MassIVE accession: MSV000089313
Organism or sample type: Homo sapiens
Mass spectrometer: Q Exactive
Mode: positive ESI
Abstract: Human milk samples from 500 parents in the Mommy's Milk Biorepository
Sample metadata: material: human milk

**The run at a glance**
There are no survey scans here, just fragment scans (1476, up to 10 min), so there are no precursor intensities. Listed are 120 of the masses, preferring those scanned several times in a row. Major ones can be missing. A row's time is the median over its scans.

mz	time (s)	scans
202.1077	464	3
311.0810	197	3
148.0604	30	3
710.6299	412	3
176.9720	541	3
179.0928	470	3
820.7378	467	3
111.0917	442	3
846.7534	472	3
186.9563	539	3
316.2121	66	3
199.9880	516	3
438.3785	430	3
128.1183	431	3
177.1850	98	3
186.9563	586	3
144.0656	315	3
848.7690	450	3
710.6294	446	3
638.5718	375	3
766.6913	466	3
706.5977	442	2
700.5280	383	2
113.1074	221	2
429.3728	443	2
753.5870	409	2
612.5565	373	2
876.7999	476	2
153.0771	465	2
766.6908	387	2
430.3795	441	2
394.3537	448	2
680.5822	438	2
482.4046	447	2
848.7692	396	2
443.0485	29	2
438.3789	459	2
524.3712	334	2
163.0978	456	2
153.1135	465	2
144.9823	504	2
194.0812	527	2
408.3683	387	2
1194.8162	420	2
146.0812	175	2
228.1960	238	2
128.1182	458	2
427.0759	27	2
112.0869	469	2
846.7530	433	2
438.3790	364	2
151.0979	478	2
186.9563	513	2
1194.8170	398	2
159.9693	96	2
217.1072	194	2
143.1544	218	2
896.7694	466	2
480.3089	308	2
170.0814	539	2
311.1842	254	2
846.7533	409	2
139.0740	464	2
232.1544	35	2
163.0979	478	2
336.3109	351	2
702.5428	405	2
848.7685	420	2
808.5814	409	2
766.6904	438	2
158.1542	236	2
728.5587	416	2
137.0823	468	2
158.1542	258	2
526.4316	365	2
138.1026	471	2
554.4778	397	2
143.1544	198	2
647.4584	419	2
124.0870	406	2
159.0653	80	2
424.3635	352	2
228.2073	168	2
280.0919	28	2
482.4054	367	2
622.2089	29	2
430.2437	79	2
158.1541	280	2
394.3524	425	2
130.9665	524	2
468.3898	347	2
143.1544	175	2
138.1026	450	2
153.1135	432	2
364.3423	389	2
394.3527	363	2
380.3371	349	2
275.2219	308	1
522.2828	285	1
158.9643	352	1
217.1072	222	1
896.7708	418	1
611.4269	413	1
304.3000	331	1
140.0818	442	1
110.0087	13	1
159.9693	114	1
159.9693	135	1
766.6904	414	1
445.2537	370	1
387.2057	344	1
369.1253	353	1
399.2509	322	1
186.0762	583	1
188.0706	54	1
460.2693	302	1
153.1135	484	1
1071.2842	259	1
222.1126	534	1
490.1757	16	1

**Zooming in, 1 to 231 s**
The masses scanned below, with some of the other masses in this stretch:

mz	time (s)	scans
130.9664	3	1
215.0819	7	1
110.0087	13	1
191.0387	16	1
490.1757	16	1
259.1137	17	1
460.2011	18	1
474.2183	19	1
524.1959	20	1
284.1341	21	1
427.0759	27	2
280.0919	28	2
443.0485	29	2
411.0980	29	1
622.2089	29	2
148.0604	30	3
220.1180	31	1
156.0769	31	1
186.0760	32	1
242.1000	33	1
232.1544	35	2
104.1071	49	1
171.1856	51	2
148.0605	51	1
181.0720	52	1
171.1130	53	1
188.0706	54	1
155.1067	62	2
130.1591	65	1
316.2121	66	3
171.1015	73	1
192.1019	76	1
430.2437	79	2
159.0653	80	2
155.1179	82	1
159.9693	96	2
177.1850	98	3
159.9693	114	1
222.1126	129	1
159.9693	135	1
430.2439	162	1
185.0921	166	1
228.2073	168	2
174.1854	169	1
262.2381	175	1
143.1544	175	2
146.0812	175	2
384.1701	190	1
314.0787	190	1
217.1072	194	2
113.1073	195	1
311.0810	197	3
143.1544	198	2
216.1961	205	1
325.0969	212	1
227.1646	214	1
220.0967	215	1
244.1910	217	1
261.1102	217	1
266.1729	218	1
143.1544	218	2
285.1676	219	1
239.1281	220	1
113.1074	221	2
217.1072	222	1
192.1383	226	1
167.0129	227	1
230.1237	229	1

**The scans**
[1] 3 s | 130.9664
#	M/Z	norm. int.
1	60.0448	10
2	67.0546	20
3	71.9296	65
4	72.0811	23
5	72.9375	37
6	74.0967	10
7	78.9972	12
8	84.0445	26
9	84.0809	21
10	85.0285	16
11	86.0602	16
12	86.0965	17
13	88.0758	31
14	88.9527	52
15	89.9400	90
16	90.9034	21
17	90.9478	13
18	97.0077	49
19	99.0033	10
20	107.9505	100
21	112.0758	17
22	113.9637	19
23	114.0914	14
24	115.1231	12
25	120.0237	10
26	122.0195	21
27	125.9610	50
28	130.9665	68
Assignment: Likely iron adduct ion: FeC2H5NO2+.

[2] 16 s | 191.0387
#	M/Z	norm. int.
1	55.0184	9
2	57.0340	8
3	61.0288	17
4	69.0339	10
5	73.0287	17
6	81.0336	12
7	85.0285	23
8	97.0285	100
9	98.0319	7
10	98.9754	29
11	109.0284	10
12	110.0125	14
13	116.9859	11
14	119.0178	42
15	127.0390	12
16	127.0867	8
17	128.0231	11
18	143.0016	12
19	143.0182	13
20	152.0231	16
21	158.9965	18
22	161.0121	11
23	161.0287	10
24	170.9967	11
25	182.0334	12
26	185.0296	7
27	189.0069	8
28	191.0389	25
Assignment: By mass alone: 127.0390 C6H7O3+, 97.0285 C5H5O2+, 85.0285 C4H5O2+, 81.0336 C5H5O+, 73.0287 C3H5O2+, 69.0339 C4H5O+, 61.0288 C2H5O2+, 55.0184 C3H3O+.

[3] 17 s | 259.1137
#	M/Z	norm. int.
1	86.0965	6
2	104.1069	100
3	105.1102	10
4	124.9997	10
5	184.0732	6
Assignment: Composition C8H21NO6P+; not identified further. What was isolated is the M+1 isotope of that ion.

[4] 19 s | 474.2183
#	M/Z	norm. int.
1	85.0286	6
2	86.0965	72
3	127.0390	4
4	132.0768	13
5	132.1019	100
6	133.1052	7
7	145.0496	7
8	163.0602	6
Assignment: Ion formula probably C18H36NO13+. Another ion of the same compound would help confirm this.
Fragment ions:
85.0286: C4H5O2+
86.0965: C5H12N+
127.0390: C6H7O3+
132.1019: C6H14NO2+
145.0496: C6H9O4+
163.0602: C6H11O5+

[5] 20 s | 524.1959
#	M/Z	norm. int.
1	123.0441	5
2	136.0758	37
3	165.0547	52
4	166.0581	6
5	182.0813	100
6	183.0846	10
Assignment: Ion formula probably C19H35NNaO14+. Another ion of the same compound would help confirm this.
Fragment ions:
123.0441: C7H7O2+
136.0758: C8H10NO+
165.0547: C9H9O3+
182.0813: C9H12NO3+

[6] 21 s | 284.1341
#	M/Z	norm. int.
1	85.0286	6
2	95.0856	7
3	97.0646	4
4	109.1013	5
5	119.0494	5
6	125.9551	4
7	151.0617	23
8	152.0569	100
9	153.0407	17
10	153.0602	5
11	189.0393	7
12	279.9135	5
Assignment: By mass alone: 151.0617 C6H7N4O+.

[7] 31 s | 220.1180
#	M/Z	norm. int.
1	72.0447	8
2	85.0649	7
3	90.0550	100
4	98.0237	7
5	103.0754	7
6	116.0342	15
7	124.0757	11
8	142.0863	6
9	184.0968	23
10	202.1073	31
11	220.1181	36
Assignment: Level 2: pantothenic acid | C9H17NO5 | [M+H]+ | OC(=O)CCNC(=O)C(O)C(C)(C)CO.
Fragment ions:
72.0447: C3H6NO+
85.0649: C5H9O+
90.0550: C3H8NO2+
98.0237: C4H4NO2+
103.0754: C5H11O2+
116.0342: C4H6NO3+
124.0757: C7H10NO+
142.0863: C7H12NO2+ (C2H6O3 lost)
184.0968: C9H14NO3+ (2 H2O lost)
202.1073: C9H16NO4+ (H2O lost)
220.1181: C9H18NO5+ precursor

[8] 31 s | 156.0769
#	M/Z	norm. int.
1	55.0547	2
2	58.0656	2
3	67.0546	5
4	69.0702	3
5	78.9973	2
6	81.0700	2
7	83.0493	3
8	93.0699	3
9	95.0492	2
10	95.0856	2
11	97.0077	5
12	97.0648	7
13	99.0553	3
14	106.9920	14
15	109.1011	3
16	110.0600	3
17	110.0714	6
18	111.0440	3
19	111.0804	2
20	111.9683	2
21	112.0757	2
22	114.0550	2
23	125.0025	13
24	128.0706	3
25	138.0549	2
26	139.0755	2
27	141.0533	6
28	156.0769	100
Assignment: C6H10N3O2+; most likely C6H9N3O2 as [M+H]+. No structure assigned.

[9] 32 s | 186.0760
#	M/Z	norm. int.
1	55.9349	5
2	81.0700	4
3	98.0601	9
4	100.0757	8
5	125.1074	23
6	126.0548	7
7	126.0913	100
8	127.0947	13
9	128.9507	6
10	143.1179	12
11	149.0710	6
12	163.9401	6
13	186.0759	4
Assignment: Ion formula probably C8H12NO4+.
Fragment ions:
81.0700: C6H9+
98.0601: C5H8NO+ (C3H4O3 lost)
100.0757: C5H10NO+ (C3H2O3 lost)
126.0548: C6H8NO2+ (C2H4O2 lost)
186.0759: C8H12NO4+ precursor

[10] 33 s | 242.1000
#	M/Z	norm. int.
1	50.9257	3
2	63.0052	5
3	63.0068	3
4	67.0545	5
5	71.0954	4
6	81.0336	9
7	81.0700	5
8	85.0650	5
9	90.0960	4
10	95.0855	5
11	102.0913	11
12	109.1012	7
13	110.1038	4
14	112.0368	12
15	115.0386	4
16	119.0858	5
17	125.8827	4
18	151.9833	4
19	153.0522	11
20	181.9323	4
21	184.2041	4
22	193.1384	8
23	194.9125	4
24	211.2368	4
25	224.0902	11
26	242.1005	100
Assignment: Elutes with scan 7, and together they fit one molecule, C9H17NO5, as [M+H]+ there and [M+Na]+ here. Tentatively pantothenic acid, CC(C)(CO)C(O)C(=O)NCCC(=O)O or a related isomer (C9H17NO5, [M+Na]+).
Fragment ions:
63.0068: CH3O3+
67.0545: C5H7+
81.0336: C5H5O+
81.0700: C6H9+
85.0650: C5H9O+
95.0855: C7H11+
102.0913: C5H12NO+
109.1012: C8H13+
112.0368: C3H7NNaO2+
115.0386: C5H7O3+
119.0858: C9H11+
153.0522: C6H10NaO3+ (C3H7NO2 lost)
224.0902: C9H15NNaO4+ (H2O lost)
242.1005: C9H17NNaO5+ precursor
Structure candidates for C9H17NO5 [M+Na]+, most likely first:
36% pantothenic acid, CC(C)(CO)C(O)C(=O)NCCC(=O)O
64% none of these

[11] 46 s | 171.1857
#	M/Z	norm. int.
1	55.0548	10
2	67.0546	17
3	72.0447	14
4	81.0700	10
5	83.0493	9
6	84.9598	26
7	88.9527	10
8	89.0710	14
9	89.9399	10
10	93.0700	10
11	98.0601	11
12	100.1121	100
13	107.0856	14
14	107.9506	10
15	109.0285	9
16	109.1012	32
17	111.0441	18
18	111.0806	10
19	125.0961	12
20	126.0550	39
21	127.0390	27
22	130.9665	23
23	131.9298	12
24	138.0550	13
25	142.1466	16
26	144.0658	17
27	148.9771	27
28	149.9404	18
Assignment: C10H23N2+; most likely C10H22N2 as [M+H]+. No structure assigned. Much of the strong signal is not assigned to this ion.

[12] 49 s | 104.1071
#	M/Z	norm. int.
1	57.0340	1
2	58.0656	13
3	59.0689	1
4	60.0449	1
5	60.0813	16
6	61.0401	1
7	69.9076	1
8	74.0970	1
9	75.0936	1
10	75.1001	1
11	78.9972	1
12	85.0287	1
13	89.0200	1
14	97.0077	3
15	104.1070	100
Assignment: [M]+ of C5H14NO, probably Choline, C[N+](C)(C)CCO. A better scan would help confirm this.
Fragment ions:
57.0340: C3H5O+
58.0656: C3H8N+ dimethyliminium
60.0449: C2H6NO+ (C3H8 lost)
60.0813: C3H10N+ protonated trimethylamine
74.0970: C4H12N+ (CH2O lost)
104.1070: C5H14NO+ precursor
Structure candidates for C5H14NO [M]+, most likely first:
86% Choline, C[N+](C)(C)CCO
14% none of these

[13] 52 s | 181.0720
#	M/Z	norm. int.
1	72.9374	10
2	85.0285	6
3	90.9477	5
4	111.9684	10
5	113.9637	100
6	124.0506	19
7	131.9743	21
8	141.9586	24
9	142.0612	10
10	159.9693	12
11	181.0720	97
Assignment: Composition C7H9N4O2+; not identified further. Much of the strong signal is not assigned to this ion.

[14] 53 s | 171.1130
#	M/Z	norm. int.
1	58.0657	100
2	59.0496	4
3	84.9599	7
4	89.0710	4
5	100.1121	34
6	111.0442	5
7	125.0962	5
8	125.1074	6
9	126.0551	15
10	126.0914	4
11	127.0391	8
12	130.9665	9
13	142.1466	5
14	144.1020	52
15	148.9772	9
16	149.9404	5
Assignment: C8H15N2O2+; most likely C8H14N2O2 as [M+H]+. No structure assigned.
Fragment ions:
58.0657: C3H8N+
59.0496: C3H7O+
89.0710: C3H9N2O+ (C5H6O lost)
100.1121: C6H14N+ (C2HNO2 lost)
111.0442: C6H7O2+ (C2H8N2 lost)
125.1074: C7H13N2+ (CH2O2 lost)
126.0551: C6H8NO2+ (C2H7N lost)
126.0914: C7H12NO+ (CH3NO lost)
144.1020: C7H14NO2+ (HCN lost)

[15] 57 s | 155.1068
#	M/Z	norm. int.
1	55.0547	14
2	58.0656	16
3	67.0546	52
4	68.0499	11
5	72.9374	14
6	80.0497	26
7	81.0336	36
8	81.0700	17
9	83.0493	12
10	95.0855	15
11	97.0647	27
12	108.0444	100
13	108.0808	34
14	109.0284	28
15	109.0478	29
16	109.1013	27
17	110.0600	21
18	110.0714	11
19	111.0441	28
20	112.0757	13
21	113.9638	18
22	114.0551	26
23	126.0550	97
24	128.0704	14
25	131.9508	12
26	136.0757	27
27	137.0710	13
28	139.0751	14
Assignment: C9H15O2+; most likely C9H14O2 as [M+H]+. No structure assigned. Much of the strong signal is not assigned to this ion.

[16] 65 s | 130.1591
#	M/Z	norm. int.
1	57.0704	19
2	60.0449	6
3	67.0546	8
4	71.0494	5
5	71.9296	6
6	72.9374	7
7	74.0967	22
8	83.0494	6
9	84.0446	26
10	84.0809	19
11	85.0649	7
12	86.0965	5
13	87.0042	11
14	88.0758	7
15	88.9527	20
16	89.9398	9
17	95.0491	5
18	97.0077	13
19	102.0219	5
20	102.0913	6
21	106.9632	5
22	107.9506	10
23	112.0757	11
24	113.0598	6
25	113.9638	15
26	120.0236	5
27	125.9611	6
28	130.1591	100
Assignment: Ion formula probably C8H20N+.

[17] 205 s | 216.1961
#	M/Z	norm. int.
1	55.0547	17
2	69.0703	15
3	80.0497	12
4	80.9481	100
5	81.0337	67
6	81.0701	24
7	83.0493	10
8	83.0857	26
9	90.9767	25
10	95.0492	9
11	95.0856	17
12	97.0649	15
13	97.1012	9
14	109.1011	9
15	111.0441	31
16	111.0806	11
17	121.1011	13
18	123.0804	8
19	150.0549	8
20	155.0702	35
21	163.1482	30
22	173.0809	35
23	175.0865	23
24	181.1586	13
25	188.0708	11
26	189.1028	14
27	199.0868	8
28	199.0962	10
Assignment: C12H26NO2+; most likely C12H22O2 as [M+NH4]+. No structure assigned.

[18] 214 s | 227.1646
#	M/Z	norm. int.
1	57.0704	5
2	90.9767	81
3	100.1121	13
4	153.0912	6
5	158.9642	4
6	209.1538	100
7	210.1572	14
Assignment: C13H23O3+; most likely C13H22O3 as [M+H]+. No structure assigned. Much of the strong signal is not assigned to this ion.

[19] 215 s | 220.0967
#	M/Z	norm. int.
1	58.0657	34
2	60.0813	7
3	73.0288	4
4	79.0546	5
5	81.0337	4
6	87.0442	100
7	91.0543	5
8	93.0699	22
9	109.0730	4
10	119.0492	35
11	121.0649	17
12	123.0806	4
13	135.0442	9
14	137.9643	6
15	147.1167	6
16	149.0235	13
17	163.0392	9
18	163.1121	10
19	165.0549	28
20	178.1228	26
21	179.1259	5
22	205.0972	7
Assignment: Ion formula probably C12H14NO3+. The call may need more than this one scan.
Fragment ions:
58.0657: C3H8N+
73.0288: C3H5O2+
79.0546: C6H7+
81.0337: C5H5O+
87.0442: C4H7O2+
91.0543: C7H7+
93.0699: C7H9+
119.0492: C8H7O+
121.0649: C8H9O+ (C4H5NO2 lost)
123.0806: C8H11O+ (C4H3NO2 lost)
135.0442: C8H7O2+ (C4H7NO lost)
149.0235: C8H5O3+ (C4H9N lost)
163.0392: C9H7O3+ (C3H7N lost)
165.0549: C9H9O3+ (C3H5N lost)

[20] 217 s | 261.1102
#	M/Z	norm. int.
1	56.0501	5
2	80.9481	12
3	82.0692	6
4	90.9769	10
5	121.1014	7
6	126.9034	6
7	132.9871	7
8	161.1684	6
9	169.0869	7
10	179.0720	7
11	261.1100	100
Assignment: Composition C13H18NaO4+; not identified further. Another ion of the same compound would help confirm this.

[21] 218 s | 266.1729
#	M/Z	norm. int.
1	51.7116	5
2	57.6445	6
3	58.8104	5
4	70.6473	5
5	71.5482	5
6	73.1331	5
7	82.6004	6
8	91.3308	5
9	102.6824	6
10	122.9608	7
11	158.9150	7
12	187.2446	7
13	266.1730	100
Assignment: Composition C13H25NNaO3+; not identified further. Another ion of the same compound would help confirm this.

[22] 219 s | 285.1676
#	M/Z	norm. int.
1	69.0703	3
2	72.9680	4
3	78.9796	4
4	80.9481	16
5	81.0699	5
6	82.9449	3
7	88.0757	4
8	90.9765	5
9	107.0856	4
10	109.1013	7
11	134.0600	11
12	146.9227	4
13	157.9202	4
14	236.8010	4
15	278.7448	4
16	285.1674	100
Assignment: By mass alone: 109.1013 C8H13+, 107.0856 C8H11+, 88.0757 C4H10NO+, 81.0699 C6H9+, 69.0703 C5H9+.

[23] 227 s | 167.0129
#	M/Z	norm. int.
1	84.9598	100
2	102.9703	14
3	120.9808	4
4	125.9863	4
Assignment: Likely inorganic or metal-containing ion.

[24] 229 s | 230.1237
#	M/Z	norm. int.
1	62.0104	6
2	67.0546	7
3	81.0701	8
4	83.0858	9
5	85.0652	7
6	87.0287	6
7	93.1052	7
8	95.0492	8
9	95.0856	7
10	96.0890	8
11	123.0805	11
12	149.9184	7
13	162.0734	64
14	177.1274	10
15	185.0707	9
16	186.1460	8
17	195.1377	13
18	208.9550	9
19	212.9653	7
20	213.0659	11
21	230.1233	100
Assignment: No confident match or formula.

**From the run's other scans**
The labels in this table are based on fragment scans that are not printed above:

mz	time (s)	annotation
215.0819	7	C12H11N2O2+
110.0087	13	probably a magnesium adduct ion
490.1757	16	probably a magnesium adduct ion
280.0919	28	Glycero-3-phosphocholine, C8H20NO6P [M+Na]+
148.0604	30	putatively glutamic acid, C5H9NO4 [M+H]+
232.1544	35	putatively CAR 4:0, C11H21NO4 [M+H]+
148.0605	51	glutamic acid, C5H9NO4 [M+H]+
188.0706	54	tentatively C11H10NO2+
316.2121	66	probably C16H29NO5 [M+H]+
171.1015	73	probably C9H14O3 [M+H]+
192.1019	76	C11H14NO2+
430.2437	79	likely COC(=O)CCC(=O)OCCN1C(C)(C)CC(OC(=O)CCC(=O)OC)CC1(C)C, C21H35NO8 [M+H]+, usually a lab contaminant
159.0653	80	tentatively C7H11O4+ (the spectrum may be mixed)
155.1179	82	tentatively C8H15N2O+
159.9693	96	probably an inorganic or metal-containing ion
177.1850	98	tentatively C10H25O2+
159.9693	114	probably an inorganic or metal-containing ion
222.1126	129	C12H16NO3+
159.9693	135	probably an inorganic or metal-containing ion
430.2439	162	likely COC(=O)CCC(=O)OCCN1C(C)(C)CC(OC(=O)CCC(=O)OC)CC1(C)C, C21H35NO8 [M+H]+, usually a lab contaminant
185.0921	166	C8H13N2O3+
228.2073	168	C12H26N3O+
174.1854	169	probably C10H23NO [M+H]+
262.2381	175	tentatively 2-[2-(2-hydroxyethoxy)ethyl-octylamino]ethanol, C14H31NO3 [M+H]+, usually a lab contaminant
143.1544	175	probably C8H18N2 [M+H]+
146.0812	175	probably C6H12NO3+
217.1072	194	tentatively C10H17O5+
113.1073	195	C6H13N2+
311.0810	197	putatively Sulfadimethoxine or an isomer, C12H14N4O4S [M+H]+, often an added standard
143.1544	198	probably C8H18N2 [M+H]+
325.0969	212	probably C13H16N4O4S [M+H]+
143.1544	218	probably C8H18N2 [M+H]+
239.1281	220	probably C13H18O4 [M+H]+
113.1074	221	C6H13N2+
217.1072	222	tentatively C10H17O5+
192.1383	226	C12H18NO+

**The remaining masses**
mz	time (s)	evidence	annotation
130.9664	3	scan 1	probably an iron adduct ion
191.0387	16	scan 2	unlabelled
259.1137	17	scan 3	perhaps an isotope peak of C8H21NO6P+
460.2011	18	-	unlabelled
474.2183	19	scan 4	tentatively C18H36NO13+
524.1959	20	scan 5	tentatively C19H35NNaO14+
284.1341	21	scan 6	unlabelled
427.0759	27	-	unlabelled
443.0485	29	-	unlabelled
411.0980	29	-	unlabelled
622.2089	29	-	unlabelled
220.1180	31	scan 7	putatively pantothenic acid, C9H17NO5 [M+H]+
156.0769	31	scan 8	probably C6H9N3O2 [M+H]+
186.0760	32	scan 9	tentatively C8H12NO4+
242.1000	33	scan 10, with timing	probably [M+Na]+ of the molecule that gives 220.1180 (putatively pantothenic acid)
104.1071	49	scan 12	likely Choline, C5H14NO [M]+
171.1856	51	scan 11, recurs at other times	probably C10H22N2 [M+H]+ (the spectrum may be mixed) (perhaps background, or a peak's tail)
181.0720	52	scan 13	probably C7H9N4O2+ (the spectrum may be mixed)
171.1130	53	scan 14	probably C8H14N2O2 [M+H]+
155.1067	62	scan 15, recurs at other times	probably C9H14O2 [M+H]+ (the spectrum may be mixed) (perhaps background, or a peak's tail)
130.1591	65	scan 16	tentatively C8H20N+
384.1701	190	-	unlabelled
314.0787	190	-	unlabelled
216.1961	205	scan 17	probably C12H22O2 [M+NH4]+
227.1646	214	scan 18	probably C13H22O3 [M+H]+ (the spectrum may be mixed)
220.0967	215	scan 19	tentatively C12H14NO3+
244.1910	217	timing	probably [M+NH4]+ of the molecule that gives 227.1646 (C13H22O3)
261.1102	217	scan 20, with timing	probably [M+Na]+ of the molecule that gives 239.1281 (C13H18O4)
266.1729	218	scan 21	probably C13H25NNaO3+
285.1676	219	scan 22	unlabelled
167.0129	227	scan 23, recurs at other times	probably an inorganic or metal-containing ion (perhaps background, or a peak's tail)
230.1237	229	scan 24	unlabelled

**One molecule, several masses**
- At 31 s, 2 masses probably come from one molecule, putatively pantothenic acid (C9H17NO5): 220.1180 [M+H]+ and 242.1000 [M+Na]+.
- At 214 s, 2 masses probably come from one molecule, C13H22O3: 227.1646 [M+H]+ and 244.1910 [M+NH4]+.
- At 220 s, 2 masses probably come from one molecule, C13H18O4: 239.1281 [M+H]+ and 261.1102 [M+Na]+.